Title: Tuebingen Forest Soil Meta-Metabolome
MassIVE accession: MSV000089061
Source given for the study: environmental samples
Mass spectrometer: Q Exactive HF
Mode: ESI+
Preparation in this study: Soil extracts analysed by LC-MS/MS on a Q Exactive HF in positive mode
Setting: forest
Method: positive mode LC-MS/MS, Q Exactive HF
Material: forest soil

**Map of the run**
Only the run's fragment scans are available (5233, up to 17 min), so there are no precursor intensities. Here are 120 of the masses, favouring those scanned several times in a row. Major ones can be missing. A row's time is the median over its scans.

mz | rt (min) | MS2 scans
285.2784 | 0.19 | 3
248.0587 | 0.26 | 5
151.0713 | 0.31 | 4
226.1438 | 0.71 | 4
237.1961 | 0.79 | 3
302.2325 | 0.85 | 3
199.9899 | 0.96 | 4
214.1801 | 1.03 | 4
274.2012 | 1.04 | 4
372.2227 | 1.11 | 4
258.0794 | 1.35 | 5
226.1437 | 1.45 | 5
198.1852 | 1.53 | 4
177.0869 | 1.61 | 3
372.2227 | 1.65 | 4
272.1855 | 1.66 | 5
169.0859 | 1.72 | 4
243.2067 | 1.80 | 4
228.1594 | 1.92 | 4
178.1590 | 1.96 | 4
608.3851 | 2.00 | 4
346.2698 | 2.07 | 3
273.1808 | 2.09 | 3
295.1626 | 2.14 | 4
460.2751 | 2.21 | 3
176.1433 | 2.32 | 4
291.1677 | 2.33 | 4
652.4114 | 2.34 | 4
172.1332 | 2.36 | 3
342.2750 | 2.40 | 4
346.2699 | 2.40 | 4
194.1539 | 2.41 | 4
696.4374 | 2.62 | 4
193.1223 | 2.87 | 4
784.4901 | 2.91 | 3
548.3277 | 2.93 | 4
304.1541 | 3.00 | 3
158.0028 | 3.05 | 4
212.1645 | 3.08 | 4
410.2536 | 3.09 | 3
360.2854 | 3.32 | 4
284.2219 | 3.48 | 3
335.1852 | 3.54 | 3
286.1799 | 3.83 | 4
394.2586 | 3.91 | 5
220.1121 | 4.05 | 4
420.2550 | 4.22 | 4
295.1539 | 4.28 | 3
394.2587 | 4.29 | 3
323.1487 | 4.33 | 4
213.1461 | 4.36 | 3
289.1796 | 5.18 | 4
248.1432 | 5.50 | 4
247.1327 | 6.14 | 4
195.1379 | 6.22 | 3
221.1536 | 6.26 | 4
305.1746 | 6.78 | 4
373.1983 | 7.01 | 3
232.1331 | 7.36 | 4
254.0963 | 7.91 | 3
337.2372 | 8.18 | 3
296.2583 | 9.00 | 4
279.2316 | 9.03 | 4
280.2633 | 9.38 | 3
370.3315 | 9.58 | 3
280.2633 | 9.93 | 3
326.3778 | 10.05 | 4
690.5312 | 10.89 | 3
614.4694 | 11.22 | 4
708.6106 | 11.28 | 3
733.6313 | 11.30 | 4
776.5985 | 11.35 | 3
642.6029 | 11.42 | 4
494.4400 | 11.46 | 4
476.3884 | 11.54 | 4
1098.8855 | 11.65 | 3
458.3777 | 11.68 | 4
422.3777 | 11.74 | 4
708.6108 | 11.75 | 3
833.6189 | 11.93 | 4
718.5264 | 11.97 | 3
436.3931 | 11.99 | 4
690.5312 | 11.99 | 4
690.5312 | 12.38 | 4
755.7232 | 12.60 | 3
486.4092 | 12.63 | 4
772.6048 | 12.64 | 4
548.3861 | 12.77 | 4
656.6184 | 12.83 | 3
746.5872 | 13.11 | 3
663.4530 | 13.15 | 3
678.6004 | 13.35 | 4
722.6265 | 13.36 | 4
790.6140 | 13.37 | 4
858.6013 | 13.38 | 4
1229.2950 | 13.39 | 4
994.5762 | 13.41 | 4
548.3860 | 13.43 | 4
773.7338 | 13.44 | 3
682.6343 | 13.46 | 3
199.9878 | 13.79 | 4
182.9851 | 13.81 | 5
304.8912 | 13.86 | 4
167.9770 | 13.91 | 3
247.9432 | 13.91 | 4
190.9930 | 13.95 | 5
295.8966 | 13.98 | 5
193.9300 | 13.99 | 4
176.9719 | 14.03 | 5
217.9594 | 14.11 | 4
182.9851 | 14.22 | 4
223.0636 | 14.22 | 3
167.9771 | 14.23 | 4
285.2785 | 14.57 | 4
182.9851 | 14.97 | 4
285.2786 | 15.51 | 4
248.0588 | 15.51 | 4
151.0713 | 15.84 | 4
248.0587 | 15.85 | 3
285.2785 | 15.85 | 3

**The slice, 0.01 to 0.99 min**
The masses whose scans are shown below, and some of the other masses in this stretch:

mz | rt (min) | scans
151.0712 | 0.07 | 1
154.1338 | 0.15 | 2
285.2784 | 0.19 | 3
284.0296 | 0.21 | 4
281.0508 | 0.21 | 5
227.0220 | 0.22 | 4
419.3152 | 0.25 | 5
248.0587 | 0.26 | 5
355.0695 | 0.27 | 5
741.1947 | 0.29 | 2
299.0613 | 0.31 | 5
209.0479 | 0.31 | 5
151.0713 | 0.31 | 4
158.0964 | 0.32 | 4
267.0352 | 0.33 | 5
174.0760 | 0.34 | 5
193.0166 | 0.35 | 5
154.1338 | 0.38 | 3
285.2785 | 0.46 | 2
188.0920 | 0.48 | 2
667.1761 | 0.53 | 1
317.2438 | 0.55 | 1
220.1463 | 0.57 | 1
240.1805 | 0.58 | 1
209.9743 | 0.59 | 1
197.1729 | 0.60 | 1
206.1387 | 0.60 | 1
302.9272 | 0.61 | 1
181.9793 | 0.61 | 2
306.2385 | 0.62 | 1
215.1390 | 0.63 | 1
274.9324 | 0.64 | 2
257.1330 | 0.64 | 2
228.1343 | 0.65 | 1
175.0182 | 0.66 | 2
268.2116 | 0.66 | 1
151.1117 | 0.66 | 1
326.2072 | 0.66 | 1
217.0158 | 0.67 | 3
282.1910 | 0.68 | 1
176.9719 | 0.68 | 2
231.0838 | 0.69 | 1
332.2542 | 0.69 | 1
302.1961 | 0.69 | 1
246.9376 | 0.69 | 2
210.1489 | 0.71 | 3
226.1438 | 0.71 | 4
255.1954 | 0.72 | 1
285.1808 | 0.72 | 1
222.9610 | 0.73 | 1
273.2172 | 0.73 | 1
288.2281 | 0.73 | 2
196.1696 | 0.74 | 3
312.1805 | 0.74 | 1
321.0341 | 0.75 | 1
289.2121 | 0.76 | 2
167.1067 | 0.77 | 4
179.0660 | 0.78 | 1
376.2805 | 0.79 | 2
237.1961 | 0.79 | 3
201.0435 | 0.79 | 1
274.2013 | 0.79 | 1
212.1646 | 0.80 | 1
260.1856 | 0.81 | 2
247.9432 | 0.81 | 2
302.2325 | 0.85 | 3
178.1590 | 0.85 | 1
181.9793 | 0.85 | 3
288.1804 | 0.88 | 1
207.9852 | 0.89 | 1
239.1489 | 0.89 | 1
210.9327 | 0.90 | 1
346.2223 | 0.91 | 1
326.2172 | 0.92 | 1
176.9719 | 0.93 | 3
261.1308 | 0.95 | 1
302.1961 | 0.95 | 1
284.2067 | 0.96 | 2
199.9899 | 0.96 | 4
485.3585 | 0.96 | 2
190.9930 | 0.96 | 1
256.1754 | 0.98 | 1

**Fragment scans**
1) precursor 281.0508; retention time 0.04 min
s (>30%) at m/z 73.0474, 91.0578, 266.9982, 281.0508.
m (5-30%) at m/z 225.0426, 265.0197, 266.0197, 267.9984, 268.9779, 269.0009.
Reads as siloxane background ion.

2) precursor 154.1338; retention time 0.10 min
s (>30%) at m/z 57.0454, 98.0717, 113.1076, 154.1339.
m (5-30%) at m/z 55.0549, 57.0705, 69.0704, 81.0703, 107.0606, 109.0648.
Best ion formula, uncertain: C8H16N3+.
Peak assignments:
  154.1339 precursor
  113.1076 C6H13N2+ (loss of C2H3N)
  98.0717 C4H8N3+ (loss of C4H8)
  81.0703 C6H9+ (loss of C2H7N3)
  69.0704 C5H9+ (loss of C3H7N3)
  57.0705 C4H9+ (loss of C4H7N3)
  57.0454 C2H5N2+ (loss of C6H11N)
  55.0549 C4H7+ (loss of C4H9N3)

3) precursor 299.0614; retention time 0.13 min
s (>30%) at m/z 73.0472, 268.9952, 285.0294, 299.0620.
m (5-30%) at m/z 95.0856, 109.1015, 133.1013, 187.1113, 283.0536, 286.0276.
Small ions: 95.0856 C7H11+.

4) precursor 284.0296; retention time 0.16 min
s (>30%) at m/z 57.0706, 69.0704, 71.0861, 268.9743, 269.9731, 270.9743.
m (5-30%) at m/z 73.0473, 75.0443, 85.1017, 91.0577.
Small ions: 75.0443 C3H7O2+, 69.0704 C5H9+.

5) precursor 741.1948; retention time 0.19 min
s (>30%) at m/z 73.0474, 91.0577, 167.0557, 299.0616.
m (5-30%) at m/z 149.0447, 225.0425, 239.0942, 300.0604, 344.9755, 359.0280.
Reads as siloxane background ion.

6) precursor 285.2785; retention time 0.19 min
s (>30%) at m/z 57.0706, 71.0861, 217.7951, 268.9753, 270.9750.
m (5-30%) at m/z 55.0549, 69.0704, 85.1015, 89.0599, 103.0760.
C18H37O2+; most likely C18H36O2 as [M+H]+. No structure assigned.
Peak assignments:
  103.0760 C5H11O2+ (loss of C13H26)
  85.1015 C6H13+
  71.0861 C5H11+
  69.0704 C5H9+
  57.0706 C4H9+
  55.0549 C4H7+

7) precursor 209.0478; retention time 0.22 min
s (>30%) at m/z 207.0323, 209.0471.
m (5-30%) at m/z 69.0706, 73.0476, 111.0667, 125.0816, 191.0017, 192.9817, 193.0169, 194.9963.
Small ions: 111.0667 C4H7N4+.

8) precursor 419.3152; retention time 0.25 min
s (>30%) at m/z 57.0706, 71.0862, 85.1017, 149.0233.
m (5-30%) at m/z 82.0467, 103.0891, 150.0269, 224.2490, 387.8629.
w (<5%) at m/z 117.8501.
C26H43O4+; most likely C26H42O4 as [M+H]+. No structure assigned. Likely class: Benzene and substituted derivatives.
Peak assignments:
  149.0233 C8H5O3+
  85.1017 C6H13+
  71.0862 C5H11+
  57.0706 C4H9+

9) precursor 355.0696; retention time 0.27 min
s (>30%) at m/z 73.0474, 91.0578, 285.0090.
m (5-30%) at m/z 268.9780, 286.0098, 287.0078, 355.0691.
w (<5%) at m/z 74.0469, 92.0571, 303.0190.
Reads as siloxane background ion.

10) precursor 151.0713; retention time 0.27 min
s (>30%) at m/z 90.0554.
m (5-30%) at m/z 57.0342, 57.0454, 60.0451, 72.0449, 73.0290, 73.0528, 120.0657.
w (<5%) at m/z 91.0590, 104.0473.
Best ion formula, uncertain: C4H11N2O4+.
Peak assignments:
  90.0554 C3H8NO2+ (loss of CH3NO2)
  73.0290 C3H5O2+ (loss of CH6N2O2)
  72.0449 C3H6NO+ (loss of CH5NO3)
  60.0451 C2H6NO+ (loss of C2H5NO3)
  57.0454 C2H5N2+ (loss of C2H6O4)
  57.0342 C3H5O+ (loss of CH6N2O3)

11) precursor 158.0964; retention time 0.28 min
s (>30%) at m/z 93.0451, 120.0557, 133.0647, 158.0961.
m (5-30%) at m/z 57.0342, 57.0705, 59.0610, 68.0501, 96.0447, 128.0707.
Not annotated.

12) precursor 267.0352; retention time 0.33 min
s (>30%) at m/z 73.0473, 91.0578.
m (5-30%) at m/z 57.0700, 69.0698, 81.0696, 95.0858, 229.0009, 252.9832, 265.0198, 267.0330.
Small ions: 57.0700 C4H9+.

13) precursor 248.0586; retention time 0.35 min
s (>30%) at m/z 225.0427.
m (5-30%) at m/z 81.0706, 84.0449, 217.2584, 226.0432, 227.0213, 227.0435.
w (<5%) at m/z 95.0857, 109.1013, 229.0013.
Reads as siloxane background ion.

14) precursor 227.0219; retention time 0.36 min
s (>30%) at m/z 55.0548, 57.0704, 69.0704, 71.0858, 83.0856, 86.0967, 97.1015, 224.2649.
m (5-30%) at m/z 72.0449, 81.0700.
Small ions: 72.0449 C3H6NO+, 71.0858 C5H11+, 69.0704 C5H9+, 57.0704 C4H9+.

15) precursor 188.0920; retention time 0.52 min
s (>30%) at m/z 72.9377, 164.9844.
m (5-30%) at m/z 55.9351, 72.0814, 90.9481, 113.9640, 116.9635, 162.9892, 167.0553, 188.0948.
Reads as siloxane background ion. A better scan would help confirm this.

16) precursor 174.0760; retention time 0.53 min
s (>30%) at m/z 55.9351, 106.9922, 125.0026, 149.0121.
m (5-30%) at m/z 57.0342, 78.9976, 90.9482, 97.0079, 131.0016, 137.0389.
Best ion formula, uncertain: C7H12NO4+. A better scan would help confirm this. Some main peaks are unassigned, so the spectrum may be mixed.

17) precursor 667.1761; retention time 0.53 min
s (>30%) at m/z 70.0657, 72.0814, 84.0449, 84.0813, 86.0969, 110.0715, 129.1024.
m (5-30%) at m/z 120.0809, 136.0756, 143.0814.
Reads as siloxane background ion. A better scan would help confirm this.

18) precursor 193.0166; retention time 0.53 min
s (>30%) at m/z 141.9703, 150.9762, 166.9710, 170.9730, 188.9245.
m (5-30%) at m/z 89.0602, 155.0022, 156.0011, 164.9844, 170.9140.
Reads as inorganic or metal-containing ion.

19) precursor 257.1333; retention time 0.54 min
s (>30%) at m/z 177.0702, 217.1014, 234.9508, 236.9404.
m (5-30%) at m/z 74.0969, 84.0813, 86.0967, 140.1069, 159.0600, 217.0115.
Small ions: 140.1069 C8H14NO+, 86.0967 C5H12N+, 84.0813 C5H10N+, 74.0969 C4H12N+.

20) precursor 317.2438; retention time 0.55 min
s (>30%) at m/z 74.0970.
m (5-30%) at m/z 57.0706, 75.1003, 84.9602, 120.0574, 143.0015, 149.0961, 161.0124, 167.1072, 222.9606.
Small ions: 167.1072 C10H15O2+.

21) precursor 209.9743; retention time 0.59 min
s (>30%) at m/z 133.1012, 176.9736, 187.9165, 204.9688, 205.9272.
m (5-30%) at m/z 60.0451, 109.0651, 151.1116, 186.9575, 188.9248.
Not annotated.

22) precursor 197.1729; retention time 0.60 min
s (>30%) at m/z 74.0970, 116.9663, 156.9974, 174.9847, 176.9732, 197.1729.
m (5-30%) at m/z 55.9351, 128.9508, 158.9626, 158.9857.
Best ion formula, uncertain: C12H22NO+. The selected precursor is its M+1 isotope peak.

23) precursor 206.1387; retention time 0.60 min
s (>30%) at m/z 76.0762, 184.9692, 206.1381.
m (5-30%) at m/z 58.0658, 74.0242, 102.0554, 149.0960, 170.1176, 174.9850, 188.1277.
C9H20NO4+; most likely C9H19NO4 as [M+H]+. No structure assigned.
Structure candidates for C9H19NO4 [M+H]+, most likely first:
  Dexpanthenol, CC(C)(CO)C(O)C(=O)NCCCO, p=0.48
  CC(O)CNC(=O)C(O)C(C)(C)CO (in silico), p=0.04
  4,4-dihydroxy-N-(3-hydroxypropyl)-3,3-dimethylbutanamide, CC(C)(CC(=O)NCCCO)C(O)O, p=0.03
  other, p=0.45
Peak assignments:
  206.1381 precursor
  188.1277 C9H18NO3+ (loss of H2O)
  170.1176 C9H16NO2+ (loss of 2 H2O)
  102.0554 C4H8NO2+ (loss of C5H12O2)
  76.0762 C3H10NO+ (loss of C6H10O3)
  74.0242 C2H4NO2+ (loss of C7H16O2)
  58.0658 C3H8N+ (loss of C6H12O4)

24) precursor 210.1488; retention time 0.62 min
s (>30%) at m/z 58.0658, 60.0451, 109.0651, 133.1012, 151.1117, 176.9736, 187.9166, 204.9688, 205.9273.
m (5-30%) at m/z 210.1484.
Composition C12H20NO2+; not identified further. A better scan would help confirm this.
Peak assignments:
  210.1484 precursor
  151.1117 C10H15O+ (loss of C2H5NO)
  109.0651 C7H9O+ (loss of C5H11NO)
  60.0451 C2H6NO+ (loss of C10H14O)
  58.0658 C3H8N+ (loss of C9H12O2)

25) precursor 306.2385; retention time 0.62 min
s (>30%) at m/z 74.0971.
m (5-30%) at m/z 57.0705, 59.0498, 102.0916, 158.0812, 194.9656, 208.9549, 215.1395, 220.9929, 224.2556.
Best ion formula, uncertain: C14H32N3O4+.
Peak assignments:
  158.0812 C7H12NO3+
  102.0916 C5H12NO+
  74.0971 C4H12N+
  59.0498 C3H7O+
  57.0705 C4H9+

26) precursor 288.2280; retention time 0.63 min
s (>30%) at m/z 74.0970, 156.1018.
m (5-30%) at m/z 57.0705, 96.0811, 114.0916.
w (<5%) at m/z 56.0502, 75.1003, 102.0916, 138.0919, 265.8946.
Ranked ion formulas (unconfirmed): C14H30N3O3+, score 0.62. If right, neutral C14H29N3O3, [M+H]+. If C14H30N3O3+: assigned product ions: 156.1018 C8H14NO2+, 114.0916 C6H12NO+, 96.0811 C6H10N+, 74.0970 C4H12N+, 57.0705 C4H9+, 56.0502 C3H6N+.

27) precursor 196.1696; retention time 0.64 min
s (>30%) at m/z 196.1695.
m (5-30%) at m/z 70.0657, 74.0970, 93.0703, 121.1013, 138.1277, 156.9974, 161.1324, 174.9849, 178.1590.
Composition C12H22NO+; not identified further.
Peak assignments:
  196.1695 precursor
  178.1590 C12H20N+ (loss of H2O)
  161.1324 C12H17+ (loss of H2O + NH3)
  138.1277 C9H16N+ (loss of C3H6O)
  93.0703 C7H9+ (loss of C5H13NO)
  74.0970 C4H12N+ (loss of C8H10O)
  70.0657 C4H8N+ (loss of C8H14O)

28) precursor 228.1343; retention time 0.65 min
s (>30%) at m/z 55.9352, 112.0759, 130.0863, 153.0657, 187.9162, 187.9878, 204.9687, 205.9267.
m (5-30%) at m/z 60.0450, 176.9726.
Small ions: 153.0657 C7H9N2O2+, 130.0863 C6H12NO2+, 112.0759 C6H10NO+, 60.0450 C2H6NO+.

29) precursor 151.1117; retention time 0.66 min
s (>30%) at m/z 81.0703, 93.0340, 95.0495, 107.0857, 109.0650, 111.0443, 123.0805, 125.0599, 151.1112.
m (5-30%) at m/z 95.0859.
Composition C10H15O+; not identified further.
Peak assignments:
  151.1112 precursor
  123.0805 C8H11O+ (loss of C2H4)
  109.0650 C7H9O+ (loss of C3H6)
  107.0857 C8H11+ (loss of C2H4O)
  95.0859 C7H11+ (loss of C3H4O)
  95.0495 C6H7O+ (loss of C4H8)
  93.0340 C6H5O+ (loss of C4H10)
  81.0703 C6H9+ (loss of C4H6O)

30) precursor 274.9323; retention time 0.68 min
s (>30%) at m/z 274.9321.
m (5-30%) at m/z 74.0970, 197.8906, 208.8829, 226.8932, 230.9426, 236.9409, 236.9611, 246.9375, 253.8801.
Reads as inorganic or metal-containing ion.

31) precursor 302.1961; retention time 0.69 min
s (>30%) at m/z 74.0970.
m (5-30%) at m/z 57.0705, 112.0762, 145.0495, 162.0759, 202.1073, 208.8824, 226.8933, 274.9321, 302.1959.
Best ion formula, uncertain: C15H28NO5+.
Peak assignments:
  302.1959 precursor
  202.1073 C9H16NO4+ (loss of C6H12O)
  162.0759 C6H12NO4+ (loss of C9H16O)
  145.0495 C6H9O4+ (loss of C9H19NO)
  112.0762 C6H10NO+ (loss of C9H18O4)
  74.0970 C4H12N+
  57.0705 C4H9+

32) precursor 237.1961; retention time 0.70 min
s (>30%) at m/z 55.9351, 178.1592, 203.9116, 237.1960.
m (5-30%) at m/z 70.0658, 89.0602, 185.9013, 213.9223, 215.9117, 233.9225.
Composition C14H25N2O+; not identified further. A better scan would help confirm this. Some main peaks are unassigned, so the spectrum may be mixed.

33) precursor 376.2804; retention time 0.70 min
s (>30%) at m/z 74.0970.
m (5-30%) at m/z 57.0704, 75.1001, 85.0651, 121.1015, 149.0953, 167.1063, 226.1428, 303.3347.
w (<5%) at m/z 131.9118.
Small ions: 85.0651 C5H9O+, 74.0970 C4H12N+, 57.0704 C4H9+. Ranked ion formulas (unconfirmed): C18H38N3O5+, score 0.13.

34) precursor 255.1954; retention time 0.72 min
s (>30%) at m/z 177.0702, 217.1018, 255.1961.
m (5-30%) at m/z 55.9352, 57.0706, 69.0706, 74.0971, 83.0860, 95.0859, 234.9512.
Best ion formula, uncertain: C15H27O3+. Some main peaks are unassigned, so the spectrum may be mixed.

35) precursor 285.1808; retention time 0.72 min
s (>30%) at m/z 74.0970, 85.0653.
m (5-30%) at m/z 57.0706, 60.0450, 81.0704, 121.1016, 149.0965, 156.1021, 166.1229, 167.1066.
Best ion formula, uncertain: C14H25N2O4+.
Peak assignments:
  167.1066 C10H15O2+ (loss of C4H10N2O2)
  166.1229 C10H16NO+ (loss of C4H9NO3)
  156.1021 C8H14NO2+ (loss of C6H11NO2)
  149.0965 C10H13O+ (loss of C4H12N2O3)
  85.0653 C5H9O+
  81.0704 C6H9+
  74.0970 C4H12N+
  60.0450 C2H6NO+
  57.0706 C4H9+

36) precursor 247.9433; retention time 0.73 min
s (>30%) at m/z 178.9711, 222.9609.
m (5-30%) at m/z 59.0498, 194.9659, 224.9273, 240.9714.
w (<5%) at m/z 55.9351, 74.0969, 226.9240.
Reads as inorganic or metal-containing ion.

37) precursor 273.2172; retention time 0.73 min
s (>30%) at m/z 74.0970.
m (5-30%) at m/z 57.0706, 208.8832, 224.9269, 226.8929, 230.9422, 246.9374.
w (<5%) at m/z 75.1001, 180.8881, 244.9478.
C14H29N2O3+; most likely C14H28N2O3 as [M+H]+. No structure assigned.
Peak assignments:
  74.0970 C4H12N+ (loss of C10H17NO3)
  57.0706 C4H9+

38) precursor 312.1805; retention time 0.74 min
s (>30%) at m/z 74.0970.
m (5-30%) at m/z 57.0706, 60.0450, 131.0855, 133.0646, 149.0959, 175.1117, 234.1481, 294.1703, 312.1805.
Composition C16H26NO5+; not identified further.
Peak assignments:
  312.1805 precursor
  294.1703 C16H24NO4+ (loss of H2O)
  175.1117 C12H15O+ (loss of C4H11NO4)
  149.0959 C10H13O+ (loss of C6H13NO4)
  133.0646 C9H9O+ (loss of C7H17NO4)
  74.0970 C4H12N+
  60.0450 C2H6NO+
  57.0706 C4H9+

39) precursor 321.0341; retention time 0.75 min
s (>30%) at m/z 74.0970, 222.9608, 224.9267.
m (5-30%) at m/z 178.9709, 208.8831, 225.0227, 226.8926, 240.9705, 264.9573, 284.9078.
Small ions: 74.0970 C4H12N+.

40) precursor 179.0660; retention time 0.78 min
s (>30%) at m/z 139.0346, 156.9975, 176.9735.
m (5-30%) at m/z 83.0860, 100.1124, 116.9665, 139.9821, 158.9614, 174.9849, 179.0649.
No annotation.

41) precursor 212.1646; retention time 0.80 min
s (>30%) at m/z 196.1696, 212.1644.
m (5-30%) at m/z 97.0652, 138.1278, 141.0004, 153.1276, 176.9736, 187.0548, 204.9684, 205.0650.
Best ion formula, uncertain: C12H22NO2+.

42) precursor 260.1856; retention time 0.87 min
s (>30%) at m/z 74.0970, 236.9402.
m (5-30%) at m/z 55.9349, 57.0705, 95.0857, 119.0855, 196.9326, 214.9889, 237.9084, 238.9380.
Composition C13H26NO4+; not identified further.
Peak assignments:
  119.0855 C9H11+
  95.0857 C7H11+ (loss of C6H15NO4)
  74.0970 C4H12N+ (loss of C9H14O4)
  57.0705 C4H9+

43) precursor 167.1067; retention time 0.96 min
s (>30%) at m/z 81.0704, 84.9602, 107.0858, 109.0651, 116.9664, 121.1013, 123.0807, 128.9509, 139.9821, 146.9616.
Precursor loses C2H4O2 to 107.0858. Small ions: 123.0807 C8H11O+, 109.0651 C7H9O+, 107.0858 C8H11+, 81.0704 C6H9+.

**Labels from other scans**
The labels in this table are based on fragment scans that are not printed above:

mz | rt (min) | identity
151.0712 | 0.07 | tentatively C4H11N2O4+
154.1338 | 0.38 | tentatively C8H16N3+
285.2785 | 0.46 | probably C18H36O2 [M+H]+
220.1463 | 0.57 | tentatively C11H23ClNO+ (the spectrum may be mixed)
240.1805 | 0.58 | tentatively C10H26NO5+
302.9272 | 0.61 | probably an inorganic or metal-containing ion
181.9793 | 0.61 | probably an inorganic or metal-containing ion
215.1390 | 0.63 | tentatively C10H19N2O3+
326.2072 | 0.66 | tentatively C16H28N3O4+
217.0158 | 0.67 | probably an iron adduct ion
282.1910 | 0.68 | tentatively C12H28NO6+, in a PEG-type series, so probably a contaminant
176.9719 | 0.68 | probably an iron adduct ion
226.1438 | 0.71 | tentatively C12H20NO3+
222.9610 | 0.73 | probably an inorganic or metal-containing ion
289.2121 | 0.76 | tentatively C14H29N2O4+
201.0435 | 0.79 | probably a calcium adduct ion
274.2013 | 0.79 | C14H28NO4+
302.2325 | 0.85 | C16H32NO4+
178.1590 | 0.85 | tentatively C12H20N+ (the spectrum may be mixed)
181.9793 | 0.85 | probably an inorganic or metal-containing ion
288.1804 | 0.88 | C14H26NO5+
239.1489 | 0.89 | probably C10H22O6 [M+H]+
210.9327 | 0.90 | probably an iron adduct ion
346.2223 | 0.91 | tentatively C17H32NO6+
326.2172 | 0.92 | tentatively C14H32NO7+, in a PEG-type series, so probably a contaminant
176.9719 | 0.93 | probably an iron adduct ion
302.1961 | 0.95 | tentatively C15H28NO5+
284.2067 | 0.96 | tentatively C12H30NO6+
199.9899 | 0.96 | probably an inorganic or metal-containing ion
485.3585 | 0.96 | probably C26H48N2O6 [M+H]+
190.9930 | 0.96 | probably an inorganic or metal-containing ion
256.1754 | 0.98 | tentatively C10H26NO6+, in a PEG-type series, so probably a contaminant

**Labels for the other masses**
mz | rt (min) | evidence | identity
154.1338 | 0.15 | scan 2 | tentatively C8H16N3+
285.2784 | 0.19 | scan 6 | probably C18H36O2 [M+H]+
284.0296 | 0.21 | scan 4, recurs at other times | unassigned (perhaps background, or a peak's tail)
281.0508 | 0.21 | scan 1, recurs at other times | probably a siloxane background ion (perhaps background, or a peak's tail)
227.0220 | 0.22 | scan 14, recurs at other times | unassigned (perhaps background, or a peak's tail)
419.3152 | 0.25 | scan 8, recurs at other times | probably C26H42O4 [M+H]+ (perhaps background, or a peak's tail)
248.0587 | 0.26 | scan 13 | probably a siloxane background ion
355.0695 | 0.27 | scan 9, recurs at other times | probably a siloxane background ion (perhaps background, or a peak's tail)
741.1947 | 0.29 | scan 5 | probably a siloxane background ion
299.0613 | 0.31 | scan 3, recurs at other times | unassigned (perhaps background, or a peak's tail)
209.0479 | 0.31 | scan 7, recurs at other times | unassigned (perhaps background, or a peak's tail)
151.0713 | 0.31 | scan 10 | tentatively C4H11N2O4+
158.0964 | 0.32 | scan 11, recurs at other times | unassigned (perhaps background, or a peak's tail)
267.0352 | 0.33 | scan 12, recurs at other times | unassigned (perhaps background, or a peak's tail)
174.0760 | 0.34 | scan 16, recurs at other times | tentatively C7H12NO4+ (the spectrum may be mixed) (perhaps background, or a peak's tail)
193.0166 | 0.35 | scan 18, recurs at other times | probably an inorganic or metal-containing ion (perhaps background, or a peak's tail)
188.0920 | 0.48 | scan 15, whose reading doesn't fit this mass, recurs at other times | unassigned (perhaps background, or a peak's tail)
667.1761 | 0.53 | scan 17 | probably a siloxane background ion
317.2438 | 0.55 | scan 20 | unassigned
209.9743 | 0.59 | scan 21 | unassigned
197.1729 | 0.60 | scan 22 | perhaps an isotope peak of C12H22NO+
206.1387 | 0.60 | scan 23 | probably C9H19NO4 [M+H]+
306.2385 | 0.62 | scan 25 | tentatively C14H32N3O4+
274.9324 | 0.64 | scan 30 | probably an inorganic or metal-containing ion
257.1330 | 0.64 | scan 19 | unassigned
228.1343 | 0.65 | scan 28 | unassigned
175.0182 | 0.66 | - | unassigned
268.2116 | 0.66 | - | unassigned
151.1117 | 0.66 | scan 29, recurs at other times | C10H15O+ (perhaps background, or a peak's tail)
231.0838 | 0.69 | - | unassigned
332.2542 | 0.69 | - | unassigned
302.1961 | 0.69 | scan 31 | tentatively C15H28NO5+
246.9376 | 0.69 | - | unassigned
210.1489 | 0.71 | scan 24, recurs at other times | probably C12H20NO2+ (perhaps background, or a peak's tail)
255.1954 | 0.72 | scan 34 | tentatively C15H27O3+ (the spectrum may be mixed)
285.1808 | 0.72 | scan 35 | tentatively C14H25N2O4+
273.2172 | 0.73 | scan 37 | probably C14H28N2O3 [M+H]+
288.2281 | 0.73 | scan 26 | unassigned
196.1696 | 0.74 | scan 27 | C12H22NO+
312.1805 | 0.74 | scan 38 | C16H26NO5+
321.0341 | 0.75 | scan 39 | unassigned
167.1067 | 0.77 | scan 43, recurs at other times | unassigned (perhaps background, or a peak's tail)
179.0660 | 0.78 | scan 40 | unassigned
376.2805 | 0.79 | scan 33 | unassigned
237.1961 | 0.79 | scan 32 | probably C14H25N2O+ (the spectrum may be mixed)
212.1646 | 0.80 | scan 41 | tentatively C12H22NO2+
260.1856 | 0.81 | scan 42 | C13H26NO4+
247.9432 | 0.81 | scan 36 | probably an inorganic or metal-containing ion
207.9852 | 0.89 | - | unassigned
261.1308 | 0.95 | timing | probably [M+Na]+ of the molecule that gives 239.1489 (C10H22O6)

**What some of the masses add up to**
- At 0.89 min, 2 masses probably come from one molecule, C10H22O6: 239.1489 [M+H]+ and 261.1308 [M+Na]+.